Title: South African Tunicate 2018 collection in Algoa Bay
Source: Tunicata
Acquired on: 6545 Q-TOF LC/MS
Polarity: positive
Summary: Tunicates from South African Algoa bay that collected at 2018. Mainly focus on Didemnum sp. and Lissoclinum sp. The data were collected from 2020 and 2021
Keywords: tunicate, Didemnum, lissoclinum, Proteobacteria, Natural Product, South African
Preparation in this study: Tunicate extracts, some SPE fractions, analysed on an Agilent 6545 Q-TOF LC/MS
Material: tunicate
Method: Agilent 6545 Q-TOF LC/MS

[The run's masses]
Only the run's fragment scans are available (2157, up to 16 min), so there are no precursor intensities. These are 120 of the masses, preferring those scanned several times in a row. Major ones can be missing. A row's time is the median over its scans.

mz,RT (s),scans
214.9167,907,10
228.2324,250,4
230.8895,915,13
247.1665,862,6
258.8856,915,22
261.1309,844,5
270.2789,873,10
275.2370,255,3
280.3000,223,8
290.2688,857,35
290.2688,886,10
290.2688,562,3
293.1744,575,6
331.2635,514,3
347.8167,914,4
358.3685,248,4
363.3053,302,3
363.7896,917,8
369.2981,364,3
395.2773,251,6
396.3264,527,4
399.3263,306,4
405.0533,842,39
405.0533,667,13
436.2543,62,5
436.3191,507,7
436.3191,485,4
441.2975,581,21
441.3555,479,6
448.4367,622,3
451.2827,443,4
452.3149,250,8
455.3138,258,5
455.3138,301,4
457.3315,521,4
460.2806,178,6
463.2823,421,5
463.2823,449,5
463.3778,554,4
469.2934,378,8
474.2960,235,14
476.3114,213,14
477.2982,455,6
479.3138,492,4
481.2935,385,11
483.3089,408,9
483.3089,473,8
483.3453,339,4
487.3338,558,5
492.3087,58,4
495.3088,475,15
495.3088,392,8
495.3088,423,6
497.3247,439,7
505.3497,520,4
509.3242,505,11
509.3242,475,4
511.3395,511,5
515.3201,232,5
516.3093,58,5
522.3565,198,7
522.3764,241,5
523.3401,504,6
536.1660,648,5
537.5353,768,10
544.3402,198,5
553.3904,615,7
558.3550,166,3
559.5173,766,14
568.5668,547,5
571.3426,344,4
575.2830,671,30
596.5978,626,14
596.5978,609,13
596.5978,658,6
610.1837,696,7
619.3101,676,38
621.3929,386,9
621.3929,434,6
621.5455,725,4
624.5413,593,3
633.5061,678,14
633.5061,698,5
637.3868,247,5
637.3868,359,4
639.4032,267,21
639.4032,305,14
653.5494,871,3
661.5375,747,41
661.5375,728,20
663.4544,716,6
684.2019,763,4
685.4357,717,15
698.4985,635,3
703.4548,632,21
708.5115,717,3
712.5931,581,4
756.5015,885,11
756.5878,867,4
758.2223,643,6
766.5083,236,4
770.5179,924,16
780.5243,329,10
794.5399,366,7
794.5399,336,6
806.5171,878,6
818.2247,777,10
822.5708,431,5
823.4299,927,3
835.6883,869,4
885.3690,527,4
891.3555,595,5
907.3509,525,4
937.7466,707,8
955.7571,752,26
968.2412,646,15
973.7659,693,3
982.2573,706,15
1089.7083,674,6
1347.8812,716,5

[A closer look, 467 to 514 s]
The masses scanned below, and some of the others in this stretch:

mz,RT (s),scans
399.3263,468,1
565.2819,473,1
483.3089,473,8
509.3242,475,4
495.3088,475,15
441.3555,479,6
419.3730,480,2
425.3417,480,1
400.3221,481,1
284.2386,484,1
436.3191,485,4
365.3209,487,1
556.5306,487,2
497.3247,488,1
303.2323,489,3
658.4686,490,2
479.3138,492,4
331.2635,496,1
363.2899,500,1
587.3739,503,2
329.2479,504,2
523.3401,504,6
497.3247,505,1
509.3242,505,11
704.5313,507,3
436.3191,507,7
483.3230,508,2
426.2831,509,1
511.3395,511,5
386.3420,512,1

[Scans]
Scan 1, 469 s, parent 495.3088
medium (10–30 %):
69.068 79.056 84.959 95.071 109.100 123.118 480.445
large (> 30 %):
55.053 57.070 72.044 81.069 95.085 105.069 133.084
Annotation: Low-mass fragments fit 109.100 C8H13+, 105.069 C8H9+, 95.085 C7H11+, 81.069 C6H9+, 72.044 C3H6NO+, 57.070 C4H9+, 55.053 C4H7+. No confident formula. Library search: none.

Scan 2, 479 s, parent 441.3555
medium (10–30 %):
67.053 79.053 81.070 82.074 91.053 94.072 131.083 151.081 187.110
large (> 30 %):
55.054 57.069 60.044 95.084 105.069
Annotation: C24H50NaO5+; most likely C24H50O5 as [M+Na]+. No structure assigned. Class: Organooxygen compounds. Another ion of the same compound would help confirm this.
Peak assignments: 55.054 C4H7+ | 57.069 C4H9+ | 67.053 C5H7+ | 81.070 C6H9+ | 91.053 C7H7+ | 105.069 C8H9+

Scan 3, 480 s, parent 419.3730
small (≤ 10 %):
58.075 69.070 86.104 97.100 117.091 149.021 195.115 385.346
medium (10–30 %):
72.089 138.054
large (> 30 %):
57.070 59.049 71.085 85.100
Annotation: Appears at about the same time as scan 2, and together they fit one molecule, C24H50O5, as [M+Na]+ there and [M+H]+ here. [M+H]+ of C24H50O5; a weak lead is CCCCCCCCCCCCOCC(C)OCC(C)OCC(C)OCC(C)O or something close to it. Class: Organooxygen compounds.
Peak assignments: 57.070 C4H9+ | 59.049 C3H7O+ | 69.070 C5H9+ | 71.085 C5H11+ | 85.100 C6H13+ | 97.100 C7H13+ | 117.091 C6H13O2+

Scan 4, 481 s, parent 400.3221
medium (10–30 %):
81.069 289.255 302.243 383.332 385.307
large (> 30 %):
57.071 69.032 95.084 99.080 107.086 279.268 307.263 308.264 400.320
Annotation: Ion formula probably C26H42NO2+.
Peak assignments: 57.071 C4H9+ | 69.032 C4H5O+ | 81.069 C6H9+ | 95.084 C7H11+ | 99.080 C6H11O+ | 107.086 C8H11+ | 279.268 C19H35O+ | 307.263 C20H35O2+ loss of C6H7N | 400.320 C26H42NO2+ precursor

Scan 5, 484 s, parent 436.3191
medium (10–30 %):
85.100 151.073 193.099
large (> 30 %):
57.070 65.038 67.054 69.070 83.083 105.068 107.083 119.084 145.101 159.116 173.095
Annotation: Low-mass fragments fit 159.116 C12H15+, 145.101 C11H13+, 85.100 C6H13+, 69.070 C5H9+, 67.054 C5H7+, 65.038 C5H5+, 57.070 C4H9+. No confident formula. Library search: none.

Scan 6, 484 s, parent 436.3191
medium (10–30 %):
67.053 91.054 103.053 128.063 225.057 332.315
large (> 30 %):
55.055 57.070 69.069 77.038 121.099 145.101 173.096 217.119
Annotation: Low-mass fragments fit 145.101 C11H13+, 91.054 C7H7+, 77.038 C6H5+, 69.069 C5H9+, 67.053 C5H7+, 57.070 C4H9+, 55.055 C4H7+. Commonly read as 91.054 (benzyl or tropylium), though other structures fit. No confident formula. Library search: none.

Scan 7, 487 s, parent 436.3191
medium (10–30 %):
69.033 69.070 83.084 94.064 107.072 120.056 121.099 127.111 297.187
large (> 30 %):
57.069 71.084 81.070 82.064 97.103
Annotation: Low-mass fragments fit 82.064 C5H8N+, 81.070 C6H9+, 69.070 C5H9+, 57.069 C4H9+. No confident formula. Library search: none.

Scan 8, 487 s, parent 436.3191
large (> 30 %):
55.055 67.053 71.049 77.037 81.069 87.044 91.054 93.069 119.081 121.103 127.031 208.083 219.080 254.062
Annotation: Low-mass fragments fit 119.081 C4H11N2O2+, 93.069 C7H9+, 91.054 C7H7+, 87.044 C4H7O2+, 81.069 C6H9+, 71.049 C4H7O+, 67.053 C5H7+, 55.055 C4H7+. Commonly read as 91.054 (benzyl or tropylium), though other structures fit. No confident formula. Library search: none.

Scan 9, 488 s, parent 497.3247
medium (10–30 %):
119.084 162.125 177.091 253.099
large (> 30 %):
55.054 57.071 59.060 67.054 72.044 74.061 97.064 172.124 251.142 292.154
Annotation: Low-mass fragments fit 74.061 C3H8NO+, 72.044 C3H6NO+, 67.054 C5H7+, 59.060 C2H7N2+, 55.054 C4H7+. No confident formula. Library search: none.

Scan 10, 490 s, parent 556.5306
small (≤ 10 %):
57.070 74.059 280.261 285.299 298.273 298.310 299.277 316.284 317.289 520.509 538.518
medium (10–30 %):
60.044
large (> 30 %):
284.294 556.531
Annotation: Probably Cer 34:0;O3, C34H69NO4, as [M+H]+.
Peak assignments: 57.070 C4H9+ | 60.044 C2H6NO+ | 74.059 C3H8NO+ | 280.261 C18H34NO+ | 284.294 C18H38NO+ | 298.273 C18H36NO2+ | 298.310 C19H40NO+ | 316.284 C18H38NO3+ | 520.509 C34H66NO2+ loss of 2 H2O | 538.518 C34H68NO3+ loss of H2O | 556.531 C34H70NO4+ precursor

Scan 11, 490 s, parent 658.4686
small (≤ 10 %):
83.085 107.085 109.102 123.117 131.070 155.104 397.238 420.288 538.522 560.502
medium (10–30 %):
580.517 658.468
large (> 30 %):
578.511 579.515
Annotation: Mass differences fit SO3 to 578.511. Low-mass fragments fit 109.102 C8H13+, 107.085 C8H11+. No confident formula. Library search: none.

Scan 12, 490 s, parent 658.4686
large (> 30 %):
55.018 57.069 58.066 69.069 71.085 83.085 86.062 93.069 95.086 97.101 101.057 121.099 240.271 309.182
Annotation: Low-mass fragments fit 97.101 C7H13+, 95.086 C7H11+, 93.069 C7H9+, 83.085 C6H11+, 71.085 C5H11+, 69.069 C5H9+, 58.066 C3H8N+, 57.069 C4H9+, 55.018 C3H3O+. Candidate ion formulas, none certain: C34H69NNaO7S+ 0.09. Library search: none.

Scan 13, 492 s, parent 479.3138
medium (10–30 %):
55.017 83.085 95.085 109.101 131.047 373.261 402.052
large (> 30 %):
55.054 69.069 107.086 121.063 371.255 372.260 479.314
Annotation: Low-mass fragments fit 109.101 C8H13+, 107.086 C8H11+, 95.085 C7H11+, 83.085 C6H11+, 69.069 C5H9+, 55.054 C4H7+, 55.017 C3H3O+. No confident formula. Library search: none.

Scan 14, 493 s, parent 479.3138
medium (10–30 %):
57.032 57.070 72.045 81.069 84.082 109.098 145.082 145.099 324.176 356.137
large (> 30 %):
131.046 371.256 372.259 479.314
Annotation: Low-mass fragments fit 81.069 C6H9+, 57.070 C4H9+, 57.032 C3H5O+. No confident formula. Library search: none.

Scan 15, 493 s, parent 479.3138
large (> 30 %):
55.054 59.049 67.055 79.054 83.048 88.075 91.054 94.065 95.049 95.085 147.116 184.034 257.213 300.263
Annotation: Low-mass fragments fit 147.116 C11H15+, 95.085 C7H11+, 94.065 C6H8N+, 91.054 C7H7+, 88.075 C4H10NO+, 79.054 C6H7+, 67.055 C5H7+, 59.049 C3H7O+, 55.054 C4H7+. Commonly read as 91.054 (benzyl or tropylium), though other structures fit. No confident formula. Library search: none.

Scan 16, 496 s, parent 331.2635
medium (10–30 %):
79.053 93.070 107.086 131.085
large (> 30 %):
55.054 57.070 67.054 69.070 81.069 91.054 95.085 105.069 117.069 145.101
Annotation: C22H35O2+; most likely C22H34O2 as [M+H]+. No structure assigned.
Peak assignments: 55.054 C4H7+ | 57.070 C4H9+ | 67.054 C5H7+ | 69.070 C5H9+ | 79.053 C6H7+ | 81.069 C6H9+ | 91.054 C7H7+ | 93.070 C7H9+ | 95.085 C7H11+ | 105.069 C8H9+ | 117.069 C9H9+ | 131.085 C10H11+ | 145.101 C11H13+

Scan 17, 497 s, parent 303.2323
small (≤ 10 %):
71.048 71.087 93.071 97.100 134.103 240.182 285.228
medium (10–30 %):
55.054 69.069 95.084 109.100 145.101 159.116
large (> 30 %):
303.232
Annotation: Composition C20H31O2+; not identified further.

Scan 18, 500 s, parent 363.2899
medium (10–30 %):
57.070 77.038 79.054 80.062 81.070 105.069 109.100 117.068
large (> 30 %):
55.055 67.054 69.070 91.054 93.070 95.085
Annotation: Ion formula probably C23H39O3+.
Peak assignments: 55.055 C4H7+ | 57.070 C4H9+ | 67.054 C5H7+ | 69.070 C5H9+ | 77.038 C6H5+ | 79.054 C6H7+ | 81.070 C6H9+ | 91.054 C7H7+ | 93.070 C7H9+ | 95.085 C7H11+ | 105.069 C8H9+

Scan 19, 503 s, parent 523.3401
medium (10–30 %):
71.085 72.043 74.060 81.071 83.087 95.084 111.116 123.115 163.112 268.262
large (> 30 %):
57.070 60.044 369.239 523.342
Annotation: Low-mass fragments fit 95.084 C7H11+, 74.060 C3H8NO+, 71.085 C5H11+, 60.044 C2H6NO+, 57.070 C4H9+. No confident formula. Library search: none.

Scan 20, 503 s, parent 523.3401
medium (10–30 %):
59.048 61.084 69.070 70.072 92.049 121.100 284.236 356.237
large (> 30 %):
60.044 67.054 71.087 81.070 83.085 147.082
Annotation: Low-mass fragments fit 121.100 C9H13+, 92.049 C6H6N+, 83.085 C6H11+, 81.070 C6H9+, 69.070 C5H9+, 67.054 C5H7+, 60.044 C2H6NO+. No confident formula. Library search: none.

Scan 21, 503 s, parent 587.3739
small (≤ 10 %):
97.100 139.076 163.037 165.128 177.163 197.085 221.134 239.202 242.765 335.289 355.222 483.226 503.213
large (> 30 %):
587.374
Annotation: Low-mass fragments fit 97.100 C7H13+. No confident formula. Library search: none.

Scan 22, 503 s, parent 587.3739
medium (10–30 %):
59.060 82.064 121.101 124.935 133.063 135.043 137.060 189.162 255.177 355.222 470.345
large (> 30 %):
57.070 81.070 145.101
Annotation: Low-mass fragments fit 145.101 C11H13+, 137.060 C8H9O2+, 121.101 C9H13+, 81.070 C6H9+, 59.060 C2H7N2+, 57.070 C4H9+. No confident formula. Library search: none.

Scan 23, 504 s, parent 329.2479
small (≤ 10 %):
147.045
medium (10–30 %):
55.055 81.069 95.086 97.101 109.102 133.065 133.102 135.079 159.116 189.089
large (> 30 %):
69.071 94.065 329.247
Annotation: Ion formula probably C22H33O2+.
Peak assignments: 55.055 C4H7+ | 69.071 C5H9+ | 81.069 C6H9+ | 95.086 C7H11+ | 97.101 C7H13+ | 109.102 C8H13+ | 133.065 C9H9O+ | 133.102 C10H13+ | 159.116 C12H15+ | 329.247 C22H33O2+ precursor

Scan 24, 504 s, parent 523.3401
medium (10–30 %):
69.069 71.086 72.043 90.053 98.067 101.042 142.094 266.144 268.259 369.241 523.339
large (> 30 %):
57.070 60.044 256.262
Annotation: Low-mass fragments fit 60.044 C2H6NO+, 57.070 C4H9+. No confident formula. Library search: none.

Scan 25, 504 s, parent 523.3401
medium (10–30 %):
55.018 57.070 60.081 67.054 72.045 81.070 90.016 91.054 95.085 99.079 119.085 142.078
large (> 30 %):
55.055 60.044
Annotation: Low-mass fragments fit 119.085 C9H11+, 95.085 C7H11+, 91.054 C7H7+, 81.070 C6H9+, 72.045 C3H6NO+, 67.054 C5H7+, 60.081 C3H10N+, 60.044 C2H6NO+, 57.070 C4H9+, 55.055 C4H7+, 55.018 C3H3O+. Commonly read as 91.054 (benzyl or tropylium), though other structures fit. No confident formula. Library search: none.

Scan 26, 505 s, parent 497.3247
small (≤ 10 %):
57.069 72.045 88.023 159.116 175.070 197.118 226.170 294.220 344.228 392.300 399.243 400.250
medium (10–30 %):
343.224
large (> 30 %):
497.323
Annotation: Low-mass fragments fit 159.116 C12H15+, 72.045 C3H6NO+. No confident formula. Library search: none.

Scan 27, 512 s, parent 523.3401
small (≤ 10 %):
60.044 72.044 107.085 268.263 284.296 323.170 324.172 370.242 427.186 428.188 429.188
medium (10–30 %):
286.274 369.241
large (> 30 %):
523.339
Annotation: Low-mass fragments fit 107.085 C8H11+, 72.044 C3H6NO+, 60.044 C2H6NO+. No confident formula. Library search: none.

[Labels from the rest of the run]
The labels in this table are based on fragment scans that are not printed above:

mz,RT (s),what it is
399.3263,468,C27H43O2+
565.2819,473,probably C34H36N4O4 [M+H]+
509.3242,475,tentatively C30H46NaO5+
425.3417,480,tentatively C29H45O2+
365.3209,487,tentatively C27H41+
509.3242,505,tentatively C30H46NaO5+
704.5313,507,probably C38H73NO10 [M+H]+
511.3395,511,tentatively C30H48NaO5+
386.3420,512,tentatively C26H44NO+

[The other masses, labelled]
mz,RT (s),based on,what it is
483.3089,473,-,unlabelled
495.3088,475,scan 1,unlabelled
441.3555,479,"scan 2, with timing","probably [M+Na]+ of the molecule that gives 419.3730 (tentatively CCCCCCCCCCCCOCC(C)OCC(C)OCC(C)OCC(C)O or an isomer), usually a lab contaminant"
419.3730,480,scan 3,"tentatively CCCCCCCCCCCCOCC(C)OCC(C)OCC(C)OCC(C)O or an isomer, C24H50O5 [M+H]+, usually a lab contaminant"
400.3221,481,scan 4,tentatively C26H42NO2+
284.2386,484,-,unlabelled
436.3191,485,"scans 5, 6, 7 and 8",unlabelled
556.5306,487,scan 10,"likely Cer 34:0;O3, C34H69NO4 [M+H]+"
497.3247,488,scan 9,unlabelled
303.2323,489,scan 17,probably C20H31O2+
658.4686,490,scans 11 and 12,unlabelled
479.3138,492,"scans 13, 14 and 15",unlabelled
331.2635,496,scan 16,probably C22H34O2 [M+H]+
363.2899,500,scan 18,tentatively C23H39O3+
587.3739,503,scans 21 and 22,unlabelled
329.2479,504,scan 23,tentatively C22H33O2+
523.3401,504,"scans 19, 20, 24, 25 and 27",unlabelled
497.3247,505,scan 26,unlabelled
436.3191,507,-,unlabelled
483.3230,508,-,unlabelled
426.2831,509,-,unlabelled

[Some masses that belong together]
- At 480 s, 2 masses probably come from one molecule, tentatively CCCCCCCCCCCCOCC(C)OCC(C)OCC(C)OCC(C)O or an isomer (C24H50O5), usually a lab contaminant: 419.3730 [M+H]+ and 441.3555 [M+Na]+.